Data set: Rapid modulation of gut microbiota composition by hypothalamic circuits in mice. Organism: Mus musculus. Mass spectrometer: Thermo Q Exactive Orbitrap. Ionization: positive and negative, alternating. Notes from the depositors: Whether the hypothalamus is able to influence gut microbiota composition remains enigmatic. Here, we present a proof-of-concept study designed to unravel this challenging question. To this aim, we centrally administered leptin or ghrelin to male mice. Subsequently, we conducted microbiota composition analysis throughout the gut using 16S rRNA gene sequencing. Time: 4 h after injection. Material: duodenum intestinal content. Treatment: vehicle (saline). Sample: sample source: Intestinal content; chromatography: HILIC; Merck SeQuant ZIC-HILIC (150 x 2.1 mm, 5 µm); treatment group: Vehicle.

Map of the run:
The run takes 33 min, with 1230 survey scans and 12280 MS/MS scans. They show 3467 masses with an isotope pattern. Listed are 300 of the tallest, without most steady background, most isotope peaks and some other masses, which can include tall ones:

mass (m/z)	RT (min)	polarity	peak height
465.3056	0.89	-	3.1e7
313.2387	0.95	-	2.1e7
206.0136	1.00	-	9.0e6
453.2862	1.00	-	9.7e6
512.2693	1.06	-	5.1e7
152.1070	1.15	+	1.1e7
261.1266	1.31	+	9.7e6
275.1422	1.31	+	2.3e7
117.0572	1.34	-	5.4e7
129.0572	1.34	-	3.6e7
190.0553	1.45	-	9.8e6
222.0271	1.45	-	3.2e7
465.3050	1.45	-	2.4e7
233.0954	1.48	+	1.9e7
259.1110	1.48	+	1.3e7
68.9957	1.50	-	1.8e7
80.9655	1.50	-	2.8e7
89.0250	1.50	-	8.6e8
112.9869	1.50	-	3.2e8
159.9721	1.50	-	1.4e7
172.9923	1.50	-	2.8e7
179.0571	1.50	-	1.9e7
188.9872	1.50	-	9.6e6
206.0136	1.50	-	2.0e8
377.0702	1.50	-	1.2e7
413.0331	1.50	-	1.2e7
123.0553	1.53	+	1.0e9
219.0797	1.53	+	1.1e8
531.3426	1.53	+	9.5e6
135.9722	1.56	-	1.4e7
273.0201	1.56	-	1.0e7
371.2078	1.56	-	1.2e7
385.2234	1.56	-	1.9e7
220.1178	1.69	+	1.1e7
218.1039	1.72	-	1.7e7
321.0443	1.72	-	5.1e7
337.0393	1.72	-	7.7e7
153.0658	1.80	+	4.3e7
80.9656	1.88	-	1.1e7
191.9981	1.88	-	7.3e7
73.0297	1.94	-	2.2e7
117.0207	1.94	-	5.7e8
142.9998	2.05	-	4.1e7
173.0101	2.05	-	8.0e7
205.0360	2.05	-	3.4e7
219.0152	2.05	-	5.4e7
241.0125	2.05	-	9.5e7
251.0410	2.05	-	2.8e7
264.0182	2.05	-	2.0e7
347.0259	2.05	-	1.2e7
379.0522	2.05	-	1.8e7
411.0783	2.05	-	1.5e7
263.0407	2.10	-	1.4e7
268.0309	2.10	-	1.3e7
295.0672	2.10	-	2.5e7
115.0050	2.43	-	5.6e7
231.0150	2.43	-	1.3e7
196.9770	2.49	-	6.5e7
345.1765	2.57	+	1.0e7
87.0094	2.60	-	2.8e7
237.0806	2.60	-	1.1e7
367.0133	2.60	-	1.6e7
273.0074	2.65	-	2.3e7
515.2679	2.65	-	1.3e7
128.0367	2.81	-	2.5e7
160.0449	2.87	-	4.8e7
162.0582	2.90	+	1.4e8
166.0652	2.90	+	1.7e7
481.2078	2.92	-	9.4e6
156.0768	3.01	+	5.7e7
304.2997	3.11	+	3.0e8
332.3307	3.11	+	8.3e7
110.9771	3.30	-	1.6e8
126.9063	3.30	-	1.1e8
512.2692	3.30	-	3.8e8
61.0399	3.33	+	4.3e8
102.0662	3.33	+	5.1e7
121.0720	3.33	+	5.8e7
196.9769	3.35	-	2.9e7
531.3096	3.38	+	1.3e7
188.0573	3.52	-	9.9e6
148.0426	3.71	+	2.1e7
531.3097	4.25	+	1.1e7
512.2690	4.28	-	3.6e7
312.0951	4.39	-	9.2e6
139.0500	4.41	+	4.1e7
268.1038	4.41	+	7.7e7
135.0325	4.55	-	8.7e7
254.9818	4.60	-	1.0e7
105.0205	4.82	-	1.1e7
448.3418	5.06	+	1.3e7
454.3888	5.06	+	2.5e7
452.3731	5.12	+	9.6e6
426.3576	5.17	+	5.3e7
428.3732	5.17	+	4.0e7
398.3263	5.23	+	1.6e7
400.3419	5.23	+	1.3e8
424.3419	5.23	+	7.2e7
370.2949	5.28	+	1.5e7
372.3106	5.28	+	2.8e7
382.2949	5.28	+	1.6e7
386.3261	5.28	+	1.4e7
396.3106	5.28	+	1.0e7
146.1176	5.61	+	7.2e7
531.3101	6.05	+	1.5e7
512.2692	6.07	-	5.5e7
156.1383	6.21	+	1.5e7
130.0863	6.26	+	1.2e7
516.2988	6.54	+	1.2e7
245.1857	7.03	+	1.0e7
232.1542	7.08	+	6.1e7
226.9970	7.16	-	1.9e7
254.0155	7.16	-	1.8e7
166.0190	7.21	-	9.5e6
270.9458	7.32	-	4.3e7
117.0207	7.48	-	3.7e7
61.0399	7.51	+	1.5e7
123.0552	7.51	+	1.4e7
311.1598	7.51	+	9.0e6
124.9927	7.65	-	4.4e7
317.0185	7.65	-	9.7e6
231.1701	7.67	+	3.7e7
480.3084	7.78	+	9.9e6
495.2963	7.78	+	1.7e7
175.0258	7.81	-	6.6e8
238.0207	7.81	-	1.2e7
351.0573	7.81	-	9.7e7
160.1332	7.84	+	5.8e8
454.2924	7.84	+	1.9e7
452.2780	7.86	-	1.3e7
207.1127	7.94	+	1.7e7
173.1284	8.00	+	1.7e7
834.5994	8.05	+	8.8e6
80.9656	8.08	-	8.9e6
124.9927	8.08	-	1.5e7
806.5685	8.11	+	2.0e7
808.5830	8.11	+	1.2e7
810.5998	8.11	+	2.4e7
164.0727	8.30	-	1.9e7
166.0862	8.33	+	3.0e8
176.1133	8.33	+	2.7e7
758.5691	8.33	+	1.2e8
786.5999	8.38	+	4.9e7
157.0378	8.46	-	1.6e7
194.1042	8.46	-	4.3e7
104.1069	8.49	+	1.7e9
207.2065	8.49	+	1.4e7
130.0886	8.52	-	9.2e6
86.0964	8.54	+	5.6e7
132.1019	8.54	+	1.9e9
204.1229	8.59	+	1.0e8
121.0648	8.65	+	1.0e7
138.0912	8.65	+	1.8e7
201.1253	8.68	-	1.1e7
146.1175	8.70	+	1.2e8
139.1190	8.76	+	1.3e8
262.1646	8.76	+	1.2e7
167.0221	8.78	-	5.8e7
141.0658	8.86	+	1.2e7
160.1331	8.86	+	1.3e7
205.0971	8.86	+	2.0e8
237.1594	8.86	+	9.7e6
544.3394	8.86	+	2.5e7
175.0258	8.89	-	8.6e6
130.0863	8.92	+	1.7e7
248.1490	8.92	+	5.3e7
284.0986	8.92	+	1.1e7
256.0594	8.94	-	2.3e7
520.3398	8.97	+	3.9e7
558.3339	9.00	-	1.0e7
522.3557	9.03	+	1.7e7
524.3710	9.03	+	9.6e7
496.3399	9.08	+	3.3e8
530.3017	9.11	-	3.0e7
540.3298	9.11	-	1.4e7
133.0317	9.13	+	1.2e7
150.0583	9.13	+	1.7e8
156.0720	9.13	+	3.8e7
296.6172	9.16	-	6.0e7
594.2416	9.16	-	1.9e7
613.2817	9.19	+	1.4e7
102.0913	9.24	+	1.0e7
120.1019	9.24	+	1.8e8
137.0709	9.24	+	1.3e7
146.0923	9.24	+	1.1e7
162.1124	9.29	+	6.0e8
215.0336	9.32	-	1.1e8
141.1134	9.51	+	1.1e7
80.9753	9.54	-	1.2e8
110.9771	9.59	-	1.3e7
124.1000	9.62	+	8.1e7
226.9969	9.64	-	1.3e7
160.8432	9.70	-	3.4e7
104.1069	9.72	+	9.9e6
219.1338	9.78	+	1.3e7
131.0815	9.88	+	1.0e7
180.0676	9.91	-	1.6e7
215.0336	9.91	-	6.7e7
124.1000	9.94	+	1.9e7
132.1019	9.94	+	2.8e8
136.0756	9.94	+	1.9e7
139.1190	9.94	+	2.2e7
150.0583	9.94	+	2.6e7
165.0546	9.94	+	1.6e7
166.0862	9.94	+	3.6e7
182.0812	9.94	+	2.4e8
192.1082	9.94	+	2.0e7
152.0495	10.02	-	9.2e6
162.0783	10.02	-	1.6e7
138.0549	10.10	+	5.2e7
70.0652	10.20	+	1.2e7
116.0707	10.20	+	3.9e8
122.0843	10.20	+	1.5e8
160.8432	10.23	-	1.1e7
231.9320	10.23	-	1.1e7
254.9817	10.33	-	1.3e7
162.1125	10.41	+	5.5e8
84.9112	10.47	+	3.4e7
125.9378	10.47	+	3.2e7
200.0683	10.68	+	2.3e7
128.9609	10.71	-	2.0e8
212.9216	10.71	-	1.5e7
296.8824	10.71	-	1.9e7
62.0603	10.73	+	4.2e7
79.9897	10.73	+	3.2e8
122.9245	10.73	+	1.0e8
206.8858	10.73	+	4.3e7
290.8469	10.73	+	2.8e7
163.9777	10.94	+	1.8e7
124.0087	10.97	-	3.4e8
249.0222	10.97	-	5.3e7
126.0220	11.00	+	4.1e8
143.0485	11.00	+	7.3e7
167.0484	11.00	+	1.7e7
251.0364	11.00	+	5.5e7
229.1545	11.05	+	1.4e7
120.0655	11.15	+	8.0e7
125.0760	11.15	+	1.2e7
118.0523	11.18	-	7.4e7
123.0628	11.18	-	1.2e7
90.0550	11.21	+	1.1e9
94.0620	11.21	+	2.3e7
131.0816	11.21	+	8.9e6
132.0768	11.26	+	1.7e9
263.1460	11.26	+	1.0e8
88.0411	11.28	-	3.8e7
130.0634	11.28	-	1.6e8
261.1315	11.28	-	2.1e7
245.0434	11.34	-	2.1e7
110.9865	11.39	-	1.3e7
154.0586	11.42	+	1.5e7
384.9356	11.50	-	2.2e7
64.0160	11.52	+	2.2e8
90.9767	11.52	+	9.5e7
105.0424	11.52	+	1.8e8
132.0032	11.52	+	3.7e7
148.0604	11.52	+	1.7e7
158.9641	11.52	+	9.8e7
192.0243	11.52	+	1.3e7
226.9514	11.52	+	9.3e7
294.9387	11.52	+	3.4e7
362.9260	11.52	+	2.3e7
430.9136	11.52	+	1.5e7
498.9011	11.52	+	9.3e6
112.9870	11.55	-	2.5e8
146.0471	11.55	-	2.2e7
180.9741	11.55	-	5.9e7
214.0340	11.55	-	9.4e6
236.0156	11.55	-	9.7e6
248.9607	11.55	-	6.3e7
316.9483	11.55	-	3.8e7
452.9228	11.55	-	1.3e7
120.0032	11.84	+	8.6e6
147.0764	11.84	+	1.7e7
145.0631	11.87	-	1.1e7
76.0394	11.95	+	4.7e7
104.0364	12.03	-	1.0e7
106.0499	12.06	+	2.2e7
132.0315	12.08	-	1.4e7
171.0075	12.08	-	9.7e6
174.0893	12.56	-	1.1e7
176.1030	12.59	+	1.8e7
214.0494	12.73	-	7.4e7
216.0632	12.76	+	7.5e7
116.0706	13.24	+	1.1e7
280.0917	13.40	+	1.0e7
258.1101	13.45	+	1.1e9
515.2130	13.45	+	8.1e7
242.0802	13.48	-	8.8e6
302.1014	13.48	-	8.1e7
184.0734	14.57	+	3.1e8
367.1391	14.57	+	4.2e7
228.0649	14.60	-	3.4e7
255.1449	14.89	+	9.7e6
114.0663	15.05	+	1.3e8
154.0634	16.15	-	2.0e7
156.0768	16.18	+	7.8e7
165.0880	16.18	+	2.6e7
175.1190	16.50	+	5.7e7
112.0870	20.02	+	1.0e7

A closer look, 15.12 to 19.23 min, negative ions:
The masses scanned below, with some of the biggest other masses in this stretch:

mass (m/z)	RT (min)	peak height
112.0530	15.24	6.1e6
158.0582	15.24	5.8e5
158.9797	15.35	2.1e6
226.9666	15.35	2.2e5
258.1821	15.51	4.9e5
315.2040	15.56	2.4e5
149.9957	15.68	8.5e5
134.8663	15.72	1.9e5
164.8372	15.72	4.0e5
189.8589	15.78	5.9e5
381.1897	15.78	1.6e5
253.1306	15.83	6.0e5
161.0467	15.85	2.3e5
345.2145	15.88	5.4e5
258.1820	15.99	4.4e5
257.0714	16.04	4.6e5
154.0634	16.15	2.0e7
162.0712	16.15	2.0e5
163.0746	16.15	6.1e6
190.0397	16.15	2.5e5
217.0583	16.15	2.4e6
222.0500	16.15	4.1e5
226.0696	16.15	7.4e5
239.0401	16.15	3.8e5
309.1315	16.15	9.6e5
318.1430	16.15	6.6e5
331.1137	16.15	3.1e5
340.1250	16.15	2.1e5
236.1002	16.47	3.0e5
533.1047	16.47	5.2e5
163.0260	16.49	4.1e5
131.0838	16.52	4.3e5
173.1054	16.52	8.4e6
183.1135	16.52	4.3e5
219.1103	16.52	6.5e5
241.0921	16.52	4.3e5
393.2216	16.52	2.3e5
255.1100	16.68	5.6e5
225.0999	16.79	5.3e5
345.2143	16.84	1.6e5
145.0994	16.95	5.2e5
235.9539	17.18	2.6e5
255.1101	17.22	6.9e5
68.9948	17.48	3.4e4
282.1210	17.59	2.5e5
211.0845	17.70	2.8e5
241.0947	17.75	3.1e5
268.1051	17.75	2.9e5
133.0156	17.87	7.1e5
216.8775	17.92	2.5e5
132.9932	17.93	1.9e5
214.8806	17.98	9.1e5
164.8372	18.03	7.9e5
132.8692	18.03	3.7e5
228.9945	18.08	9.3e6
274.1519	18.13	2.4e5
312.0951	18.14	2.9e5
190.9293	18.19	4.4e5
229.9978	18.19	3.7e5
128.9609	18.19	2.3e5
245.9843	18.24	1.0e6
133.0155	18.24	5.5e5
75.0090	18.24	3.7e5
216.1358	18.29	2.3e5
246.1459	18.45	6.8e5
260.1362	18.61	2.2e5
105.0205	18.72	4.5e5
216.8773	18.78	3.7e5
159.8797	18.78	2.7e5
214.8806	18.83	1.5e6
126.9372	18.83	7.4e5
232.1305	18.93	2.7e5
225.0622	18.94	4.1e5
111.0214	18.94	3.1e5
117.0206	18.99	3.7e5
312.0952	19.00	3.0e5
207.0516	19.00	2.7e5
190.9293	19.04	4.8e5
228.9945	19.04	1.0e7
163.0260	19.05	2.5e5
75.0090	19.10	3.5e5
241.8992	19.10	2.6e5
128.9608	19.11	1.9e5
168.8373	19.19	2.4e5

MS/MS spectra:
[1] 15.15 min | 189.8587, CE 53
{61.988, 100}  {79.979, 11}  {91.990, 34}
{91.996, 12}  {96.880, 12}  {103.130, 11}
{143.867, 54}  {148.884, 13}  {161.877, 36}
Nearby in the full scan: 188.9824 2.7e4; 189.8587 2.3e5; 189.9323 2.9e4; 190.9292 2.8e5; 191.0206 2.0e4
Reads as inorganic or metal-containing ion. A better scan would help confirm this. Confidence 0.78.

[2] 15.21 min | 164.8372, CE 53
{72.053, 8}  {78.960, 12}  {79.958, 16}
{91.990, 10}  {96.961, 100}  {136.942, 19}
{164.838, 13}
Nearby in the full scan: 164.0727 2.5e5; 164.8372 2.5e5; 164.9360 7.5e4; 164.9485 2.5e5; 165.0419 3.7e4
Reads as inorganic or metal-containing ion. Confidence 0.80. The spectrum may be mixed.

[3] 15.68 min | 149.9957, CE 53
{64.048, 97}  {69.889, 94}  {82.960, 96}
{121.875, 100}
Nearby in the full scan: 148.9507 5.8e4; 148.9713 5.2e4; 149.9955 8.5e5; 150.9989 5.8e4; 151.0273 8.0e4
Reads as inorganic or metal-containing ion. Confidence 0.65.

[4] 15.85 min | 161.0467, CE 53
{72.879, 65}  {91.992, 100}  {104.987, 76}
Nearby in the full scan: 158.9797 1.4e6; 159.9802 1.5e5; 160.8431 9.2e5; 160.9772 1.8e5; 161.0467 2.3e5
Best ion formula, uncertain: C7H5N4O-. This ion alone may not settle the call. The spectrum may be mixed.

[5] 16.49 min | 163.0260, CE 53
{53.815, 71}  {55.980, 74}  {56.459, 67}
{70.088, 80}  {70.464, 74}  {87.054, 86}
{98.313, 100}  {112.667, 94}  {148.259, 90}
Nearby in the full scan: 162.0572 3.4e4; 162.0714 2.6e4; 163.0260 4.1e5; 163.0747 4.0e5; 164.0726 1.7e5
Best ion formula, uncertain: C6H3N4O2-. Some main peaks are unassigned, so the spectrum may be mixed.

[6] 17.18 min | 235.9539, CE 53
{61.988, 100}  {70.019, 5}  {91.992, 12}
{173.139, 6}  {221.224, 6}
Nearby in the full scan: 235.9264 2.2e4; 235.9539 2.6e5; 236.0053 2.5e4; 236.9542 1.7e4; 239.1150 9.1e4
Formula candidates: C5H3ClN3O4S-, score 0.09.

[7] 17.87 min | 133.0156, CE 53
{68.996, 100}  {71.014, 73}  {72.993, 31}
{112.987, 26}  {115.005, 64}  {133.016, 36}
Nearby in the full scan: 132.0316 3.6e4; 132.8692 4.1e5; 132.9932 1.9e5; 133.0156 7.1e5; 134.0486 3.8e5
Best ion formula, uncertain: C5HN4O-. A better scan would help confirm this. Some main peaks are unassigned, so the spectrum may be mixed.

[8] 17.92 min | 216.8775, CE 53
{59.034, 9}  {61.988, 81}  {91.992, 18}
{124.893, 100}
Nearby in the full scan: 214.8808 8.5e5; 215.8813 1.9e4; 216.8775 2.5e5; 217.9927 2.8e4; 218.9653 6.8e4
Reads as inorganic or metal-containing ion. Confidence 0.80.

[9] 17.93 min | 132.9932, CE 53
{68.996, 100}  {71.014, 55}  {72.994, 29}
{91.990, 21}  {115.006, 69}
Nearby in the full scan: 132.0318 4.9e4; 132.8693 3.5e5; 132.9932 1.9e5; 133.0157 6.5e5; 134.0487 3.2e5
Small ions: 71.014 C3H3O2-. The spectrum may be mixed.

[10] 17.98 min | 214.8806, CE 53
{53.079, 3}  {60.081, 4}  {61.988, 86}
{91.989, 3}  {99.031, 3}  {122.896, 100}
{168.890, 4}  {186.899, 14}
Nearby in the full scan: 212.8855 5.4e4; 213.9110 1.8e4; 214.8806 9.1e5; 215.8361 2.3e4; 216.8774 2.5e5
Reads as inorganic or metal-containing ion. Confidence 0.80.

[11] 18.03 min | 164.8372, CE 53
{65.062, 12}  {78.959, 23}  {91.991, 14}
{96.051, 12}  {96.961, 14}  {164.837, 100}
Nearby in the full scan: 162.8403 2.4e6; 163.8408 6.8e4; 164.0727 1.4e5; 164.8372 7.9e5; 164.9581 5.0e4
Reads as inorganic or metal-containing ion. A better scan would help confirm this. Confidence 0.78.

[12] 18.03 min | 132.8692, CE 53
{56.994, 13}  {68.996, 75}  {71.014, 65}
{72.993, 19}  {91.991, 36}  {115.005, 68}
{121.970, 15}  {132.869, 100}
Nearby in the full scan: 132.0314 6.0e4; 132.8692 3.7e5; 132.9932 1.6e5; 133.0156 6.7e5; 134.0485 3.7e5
Unassigned. The spectrum may be mixed.

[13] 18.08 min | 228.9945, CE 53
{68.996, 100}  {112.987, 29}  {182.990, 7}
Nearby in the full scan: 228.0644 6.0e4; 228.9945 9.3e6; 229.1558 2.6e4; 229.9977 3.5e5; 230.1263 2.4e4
Best ion formula, uncertain: C4H3F6O4-. Confidence 0.84.
Peak assignments: 68.996 CF3- (C3H3F3O4 lost) | 182.990 C3HF6O2- (CH2O2 lost)

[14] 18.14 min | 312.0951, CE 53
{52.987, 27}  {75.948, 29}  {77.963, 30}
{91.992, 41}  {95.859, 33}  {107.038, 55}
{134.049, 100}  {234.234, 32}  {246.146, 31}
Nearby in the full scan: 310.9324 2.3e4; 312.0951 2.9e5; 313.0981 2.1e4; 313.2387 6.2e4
Tentatively Adenosine, Nc1ncnc2c1ncn2C1OC(CO)C(O)C1O or a related isomer (C10H13N5O4, [M+HCOO]-). Some main peaks are unassigned, so the spectrum may be mixed.

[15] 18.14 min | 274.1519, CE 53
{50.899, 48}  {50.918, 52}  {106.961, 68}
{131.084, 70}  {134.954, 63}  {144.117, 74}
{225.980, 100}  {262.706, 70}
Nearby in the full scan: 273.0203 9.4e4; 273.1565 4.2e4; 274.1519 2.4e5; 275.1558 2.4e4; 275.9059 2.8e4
Best ion formula, uncertain: C10H20N5O4-. A better scan would help confirm this. Some main peaks are unassigned, so the spectrum may be mixed.

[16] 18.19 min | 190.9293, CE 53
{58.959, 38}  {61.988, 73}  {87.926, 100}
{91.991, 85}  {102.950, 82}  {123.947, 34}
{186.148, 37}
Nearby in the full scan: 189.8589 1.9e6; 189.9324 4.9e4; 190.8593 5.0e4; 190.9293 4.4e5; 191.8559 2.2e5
Reads as inorganic or metal-containing ion. A better scan would help confirm this. Confidence 0.78.

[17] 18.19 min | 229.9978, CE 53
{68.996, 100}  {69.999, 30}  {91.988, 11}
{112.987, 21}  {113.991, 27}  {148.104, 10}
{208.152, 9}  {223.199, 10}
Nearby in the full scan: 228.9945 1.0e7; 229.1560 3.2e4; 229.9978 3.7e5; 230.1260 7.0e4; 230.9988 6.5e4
Best ion formula, uncertain: C4H3F6O4-. The selected precursor is its M+1 isotope peak.

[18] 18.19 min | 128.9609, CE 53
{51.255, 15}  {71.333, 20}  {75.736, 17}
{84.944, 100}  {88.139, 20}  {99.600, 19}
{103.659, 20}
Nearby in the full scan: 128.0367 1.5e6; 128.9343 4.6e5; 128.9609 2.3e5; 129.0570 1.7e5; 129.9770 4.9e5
Reads as inorganic or metal-containing ion. A better scan would help confirm this. Confidence 0.78. The spectrum may be mixed.

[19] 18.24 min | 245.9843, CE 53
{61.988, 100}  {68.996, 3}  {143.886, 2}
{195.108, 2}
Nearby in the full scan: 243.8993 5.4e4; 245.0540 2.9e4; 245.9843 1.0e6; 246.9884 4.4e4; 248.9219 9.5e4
Formula candidates: C4H9NO7PS-, score 0.17.

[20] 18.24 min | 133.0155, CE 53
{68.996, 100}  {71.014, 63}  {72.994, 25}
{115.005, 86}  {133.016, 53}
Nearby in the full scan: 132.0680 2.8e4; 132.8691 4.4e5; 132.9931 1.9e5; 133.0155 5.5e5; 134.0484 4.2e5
Best ion formula, uncertain: C5HN4O-. A better scan would help confirm this. The spectrum may be mixed.

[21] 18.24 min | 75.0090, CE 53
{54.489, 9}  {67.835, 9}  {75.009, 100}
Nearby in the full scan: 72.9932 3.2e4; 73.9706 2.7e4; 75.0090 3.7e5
Composition C2H3O3-; not identified further. Possibly formed in the source.

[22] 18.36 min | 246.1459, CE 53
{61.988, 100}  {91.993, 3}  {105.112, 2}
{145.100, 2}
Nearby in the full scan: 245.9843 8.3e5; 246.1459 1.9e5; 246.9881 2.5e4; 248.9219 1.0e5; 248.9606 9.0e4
Composition C10H20N3O4-; not identified further. Confidence 0.95.

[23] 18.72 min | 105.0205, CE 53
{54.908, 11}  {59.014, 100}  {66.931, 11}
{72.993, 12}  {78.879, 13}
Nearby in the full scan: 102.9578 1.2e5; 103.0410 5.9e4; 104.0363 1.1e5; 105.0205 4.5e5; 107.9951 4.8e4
Losses from the precursor: CH4O to 72.993. Small ions: 72.993 C2HO3-, 59.014 C2H3O2-.

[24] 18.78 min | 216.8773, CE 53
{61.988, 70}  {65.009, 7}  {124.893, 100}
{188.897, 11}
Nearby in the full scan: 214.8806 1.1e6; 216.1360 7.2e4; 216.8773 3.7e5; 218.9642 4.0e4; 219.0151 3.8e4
Reads as inorganic or metal-containing ion. Confidence 0.80.

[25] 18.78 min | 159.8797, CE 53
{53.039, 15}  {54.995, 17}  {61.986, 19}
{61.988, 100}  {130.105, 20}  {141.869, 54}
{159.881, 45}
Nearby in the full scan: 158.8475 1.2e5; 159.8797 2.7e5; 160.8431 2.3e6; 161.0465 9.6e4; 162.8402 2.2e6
Losses from the precursor: H2O to 141.869.

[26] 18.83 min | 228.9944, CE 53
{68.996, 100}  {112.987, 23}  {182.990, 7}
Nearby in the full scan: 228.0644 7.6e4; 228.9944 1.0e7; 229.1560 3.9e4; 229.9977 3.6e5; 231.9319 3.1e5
Best ion formula, uncertain: C4H3F6O4-. Confidence 0.84.
Peak assignments: 68.996 CF3- (C3H3F3O4 lost) | 182.990 C3HF6O2- (CH2O2 lost)

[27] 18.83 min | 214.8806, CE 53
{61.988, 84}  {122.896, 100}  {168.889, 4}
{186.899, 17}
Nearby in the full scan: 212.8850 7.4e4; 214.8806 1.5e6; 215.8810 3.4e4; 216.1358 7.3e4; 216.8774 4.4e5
Reads as inorganic or metal-containing ion. Confidence 0.80.

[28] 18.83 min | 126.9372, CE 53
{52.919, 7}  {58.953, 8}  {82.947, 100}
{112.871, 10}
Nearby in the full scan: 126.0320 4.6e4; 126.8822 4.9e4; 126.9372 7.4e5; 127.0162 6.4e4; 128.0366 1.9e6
Reads as inorganic or metal-containing ion. Confidence 0.65.

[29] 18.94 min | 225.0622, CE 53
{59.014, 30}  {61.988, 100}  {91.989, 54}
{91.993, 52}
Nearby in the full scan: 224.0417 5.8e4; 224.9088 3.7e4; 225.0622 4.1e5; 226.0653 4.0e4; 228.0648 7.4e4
Best ion formula, uncertain: C7H13O8-. This ion alone may not settle the call. Some main peaks are unassigned, so the spectrum may be mixed.

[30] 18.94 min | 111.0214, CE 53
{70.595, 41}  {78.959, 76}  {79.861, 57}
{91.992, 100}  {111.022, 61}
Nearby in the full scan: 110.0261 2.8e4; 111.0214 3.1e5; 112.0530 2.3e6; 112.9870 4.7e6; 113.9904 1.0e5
Reads as inorganic or metal-containing ion. A better scan would help confirm this. Confidence 0.78.

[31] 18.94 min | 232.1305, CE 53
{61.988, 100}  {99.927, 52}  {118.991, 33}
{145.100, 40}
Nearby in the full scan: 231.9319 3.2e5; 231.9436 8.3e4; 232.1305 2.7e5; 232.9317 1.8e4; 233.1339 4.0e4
Best ion formula, uncertain: C9H18N3O4-. A better scan would help confirm this. Some main peaks are unassigned, so the spectrum may be mixed. The spectrum may be mixed.

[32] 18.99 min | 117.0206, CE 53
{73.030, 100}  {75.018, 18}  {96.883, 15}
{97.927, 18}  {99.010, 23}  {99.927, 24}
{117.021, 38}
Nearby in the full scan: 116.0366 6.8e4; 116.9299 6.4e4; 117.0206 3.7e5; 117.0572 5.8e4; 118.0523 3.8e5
Losses from the precursor: H2O to 99.010. Small ions: 73.030 C3H5O2-.

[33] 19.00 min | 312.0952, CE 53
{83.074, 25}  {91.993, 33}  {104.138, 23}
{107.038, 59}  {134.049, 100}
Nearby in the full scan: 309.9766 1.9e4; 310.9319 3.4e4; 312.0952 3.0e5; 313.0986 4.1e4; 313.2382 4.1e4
Best ion formula, uncertain: C11H14N5O6-. Confidence 0.52.
Peak assignments: 107.038 C6H5NO-• | 134.049 C7H6N2O-•

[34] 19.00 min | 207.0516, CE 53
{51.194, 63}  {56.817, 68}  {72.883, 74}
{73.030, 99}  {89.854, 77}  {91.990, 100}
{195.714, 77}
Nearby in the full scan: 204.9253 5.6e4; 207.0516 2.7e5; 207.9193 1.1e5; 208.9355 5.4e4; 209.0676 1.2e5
Best ion formula, uncertain: C7H11O7-. A better scan would help confirm this. Some main peaks are unassigned, so the spectrum may be mixed.

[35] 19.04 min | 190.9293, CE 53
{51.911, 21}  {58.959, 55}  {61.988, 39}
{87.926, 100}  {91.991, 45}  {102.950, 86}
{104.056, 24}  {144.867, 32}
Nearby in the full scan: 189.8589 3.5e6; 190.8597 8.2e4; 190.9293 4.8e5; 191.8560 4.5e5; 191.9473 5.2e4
Reads as inorganic or metal-containing ion. Confidence 0.80.

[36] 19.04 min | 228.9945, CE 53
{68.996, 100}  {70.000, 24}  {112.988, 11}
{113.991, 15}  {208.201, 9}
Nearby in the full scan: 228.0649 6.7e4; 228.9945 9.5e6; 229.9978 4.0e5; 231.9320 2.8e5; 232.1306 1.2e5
Best ion formula, uncertain: C4H3F6O4-. A better scan would help confirm this. Confidence 0.82.
Peak assignments: 68.996 CF3- (C3H3F3O4 lost)

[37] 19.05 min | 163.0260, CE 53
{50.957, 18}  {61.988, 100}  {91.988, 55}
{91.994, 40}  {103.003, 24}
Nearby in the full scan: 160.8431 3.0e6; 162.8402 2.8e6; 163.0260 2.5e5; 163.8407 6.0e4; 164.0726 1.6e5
Best ion formula, uncertain: C6H3N4O2-. The spectrum may be mixed.

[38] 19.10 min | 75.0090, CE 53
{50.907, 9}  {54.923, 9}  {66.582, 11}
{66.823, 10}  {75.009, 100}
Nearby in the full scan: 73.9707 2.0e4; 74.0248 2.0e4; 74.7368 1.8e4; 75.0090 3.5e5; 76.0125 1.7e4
Composition C2H3O3-; not identified further. A better scan would help confirm this.

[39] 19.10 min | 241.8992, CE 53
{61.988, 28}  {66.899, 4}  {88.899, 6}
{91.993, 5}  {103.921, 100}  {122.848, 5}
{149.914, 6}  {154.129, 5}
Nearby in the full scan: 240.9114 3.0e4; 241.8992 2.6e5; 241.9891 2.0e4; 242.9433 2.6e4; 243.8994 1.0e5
Reads as inorganic or metal-containing ion. A better scan would help confirm this. Confidence 0.78.

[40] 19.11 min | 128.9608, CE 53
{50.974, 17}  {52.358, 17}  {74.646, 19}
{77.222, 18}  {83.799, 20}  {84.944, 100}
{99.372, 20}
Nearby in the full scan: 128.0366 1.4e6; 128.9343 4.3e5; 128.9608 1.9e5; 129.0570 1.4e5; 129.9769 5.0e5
Reads as inorganic or metal-containing ion. A better scan would help confirm this. Confidence 0.78. The spectrum may be mixed.

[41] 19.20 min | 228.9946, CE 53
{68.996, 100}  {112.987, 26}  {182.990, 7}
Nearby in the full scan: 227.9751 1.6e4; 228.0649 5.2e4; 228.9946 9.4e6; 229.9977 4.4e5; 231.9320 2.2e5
Best ion formula, uncertain: C4H3F6O4-. Confidence 0.84.
Peak assignments: 68.996 CF3- (C3H3F3O4 lost)

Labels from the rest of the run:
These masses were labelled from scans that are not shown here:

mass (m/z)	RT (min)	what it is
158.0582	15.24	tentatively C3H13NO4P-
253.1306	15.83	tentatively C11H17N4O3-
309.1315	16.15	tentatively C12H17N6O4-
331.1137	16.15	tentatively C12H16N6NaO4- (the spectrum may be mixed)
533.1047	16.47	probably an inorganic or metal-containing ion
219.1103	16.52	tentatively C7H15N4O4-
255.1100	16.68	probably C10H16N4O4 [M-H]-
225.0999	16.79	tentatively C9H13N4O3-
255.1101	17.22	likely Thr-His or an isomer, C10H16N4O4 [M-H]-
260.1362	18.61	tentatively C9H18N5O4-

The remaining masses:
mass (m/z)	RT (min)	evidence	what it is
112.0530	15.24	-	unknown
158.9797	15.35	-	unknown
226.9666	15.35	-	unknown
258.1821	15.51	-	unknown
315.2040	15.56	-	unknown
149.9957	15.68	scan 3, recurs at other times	probably an inorganic or metal-containing ion (perhaps background, or a peak's tail)
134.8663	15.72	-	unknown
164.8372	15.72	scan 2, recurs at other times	probably an inorganic or metal-containing ion (perhaps background, or a peak's tail)
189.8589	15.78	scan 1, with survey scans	probably an isotope peak of 187.8618
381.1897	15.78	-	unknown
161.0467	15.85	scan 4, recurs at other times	tentatively C7H5N4O- (the spectrum may be mixed) (perhaps background, or a peak's tail)
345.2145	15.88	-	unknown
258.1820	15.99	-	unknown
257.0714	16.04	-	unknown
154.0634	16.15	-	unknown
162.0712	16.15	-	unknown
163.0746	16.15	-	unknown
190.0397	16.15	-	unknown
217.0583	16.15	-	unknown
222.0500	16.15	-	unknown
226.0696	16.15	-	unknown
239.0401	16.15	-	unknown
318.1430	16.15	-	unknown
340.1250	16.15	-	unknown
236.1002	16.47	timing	probably [M+NO3]- of the molecule that gives 219.1103 (tentatively C6H14N4O2)
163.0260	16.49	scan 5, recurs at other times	tentatively C6H3N4O2- (the spectrum may be mixed) (perhaps background, or a peak's tail)
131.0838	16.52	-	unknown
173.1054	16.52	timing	probably [M-H]- of the molecule that gives 219.1103 (tentatively C6H14N4O2)
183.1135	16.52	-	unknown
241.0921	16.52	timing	probably [M-H+HCOONa]- of the molecule that gives 219.1103 (tentatively C6H14N4O2)
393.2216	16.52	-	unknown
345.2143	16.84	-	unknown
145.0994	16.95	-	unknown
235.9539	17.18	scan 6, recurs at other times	unknown (perhaps background, or a peak's tail)
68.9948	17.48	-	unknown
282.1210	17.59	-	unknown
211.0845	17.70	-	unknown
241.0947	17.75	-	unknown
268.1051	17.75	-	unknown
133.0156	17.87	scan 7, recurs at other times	tentatively C5HN4O- (the spectrum may be mixed) (perhaps background, or a peak's tail)
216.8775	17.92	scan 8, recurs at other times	probably an inorganic or metal-containing ion (perhaps background, or a peak's tail)
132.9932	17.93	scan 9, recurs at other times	unknown (perhaps background, or a peak's tail)
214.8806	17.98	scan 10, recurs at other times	probably an inorganic or metal-containing ion (perhaps background, or a peak's tail)
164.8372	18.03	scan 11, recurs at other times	probably an inorganic or metal-containing ion (perhaps background, or a peak's tail)
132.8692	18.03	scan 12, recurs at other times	unknown (perhaps background, or a peak's tail)
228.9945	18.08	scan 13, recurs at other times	tentatively C4H3F6O4- (perhaps background, or a peak's tail)
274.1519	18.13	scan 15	tentatively C10H20N5O4- (the spectrum may be mixed)
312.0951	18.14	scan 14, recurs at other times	tentatively Adenosine or an isomer, C10H13N5O4 [M+HCOO]- (the spectrum may be mixed) (perhaps background, or a peak's tail)
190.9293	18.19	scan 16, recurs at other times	probably an inorganic or metal-containing ion (perhaps background, or a peak's tail)
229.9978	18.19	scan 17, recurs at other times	perhaps an isotope peak of C4H3F6O4- (perhaps background, or a peak's tail)
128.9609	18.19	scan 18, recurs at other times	probably an inorganic or metal-containing ion (perhaps background, or a peak's tail)
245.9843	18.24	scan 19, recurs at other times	unknown (perhaps background, or a peak's tail)
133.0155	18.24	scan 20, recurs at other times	tentatively C5HN4O- (the spectrum may be mixed) (perhaps background, or a peak's tail)
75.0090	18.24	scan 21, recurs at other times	probably C2H3O3- (perhaps background, or a peak's tail)
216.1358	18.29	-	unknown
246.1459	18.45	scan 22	C10H20N3O4-
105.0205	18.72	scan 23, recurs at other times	unknown (perhaps background, or a peak's tail)
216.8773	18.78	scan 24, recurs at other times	probably an inorganic or metal-containing ion (perhaps background, or a peak's tail)
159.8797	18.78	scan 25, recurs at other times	unknown (perhaps background, or a peak's tail)
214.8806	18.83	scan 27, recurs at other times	probably an inorganic or metal-containing ion (perhaps background, or a peak's tail)
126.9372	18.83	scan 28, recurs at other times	probably an inorganic or metal-containing ion (perhaps background, or a peak's tail)
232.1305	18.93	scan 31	tentatively C9H18N3O4- (the spectrum may be mixed)
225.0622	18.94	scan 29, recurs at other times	tentatively C7H13O8- (the spectrum may be mixed) (perhaps background, or a peak's tail)
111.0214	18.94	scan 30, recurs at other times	probably an inorganic or metal-containing ion (perhaps background, or a peak's tail)
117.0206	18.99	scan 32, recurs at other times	unknown (perhaps background, or a peak's tail)
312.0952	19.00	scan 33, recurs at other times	tentatively C11H14N5O6- (perhaps background, or a peak's tail)
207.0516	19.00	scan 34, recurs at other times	tentatively C7H11O7- (the spectrum may be mixed) (perhaps background, or a peak's tail)
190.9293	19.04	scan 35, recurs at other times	probably an inorganic or metal-containing ion (perhaps background, or a peak's tail)
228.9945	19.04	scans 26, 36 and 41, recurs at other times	tentatively C4H3F6O4- (perhaps background, or a peak's tail)
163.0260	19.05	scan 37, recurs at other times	tentatively C6H3N4O2- (the spectrum may be mixed) (perhaps background, or a peak's tail)
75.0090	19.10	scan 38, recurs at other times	probably C2H3O3- (perhaps background, or a peak's tail)
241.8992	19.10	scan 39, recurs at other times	probably an inorganic or metal-containing ion (perhaps background, or a peak's tail)
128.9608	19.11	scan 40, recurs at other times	probably an inorganic or metal-containing ion (perhaps background, or a peak's tail)
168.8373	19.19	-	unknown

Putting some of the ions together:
- At 16.52 min, 4 masses probably come from one molecule, C6H14N4O2: 219.1103 [M+HCOO]-, 173.1054 [M-H]-, 236.1002 [M+NO3]- and 241.0921 [M-H+HCOONa]-.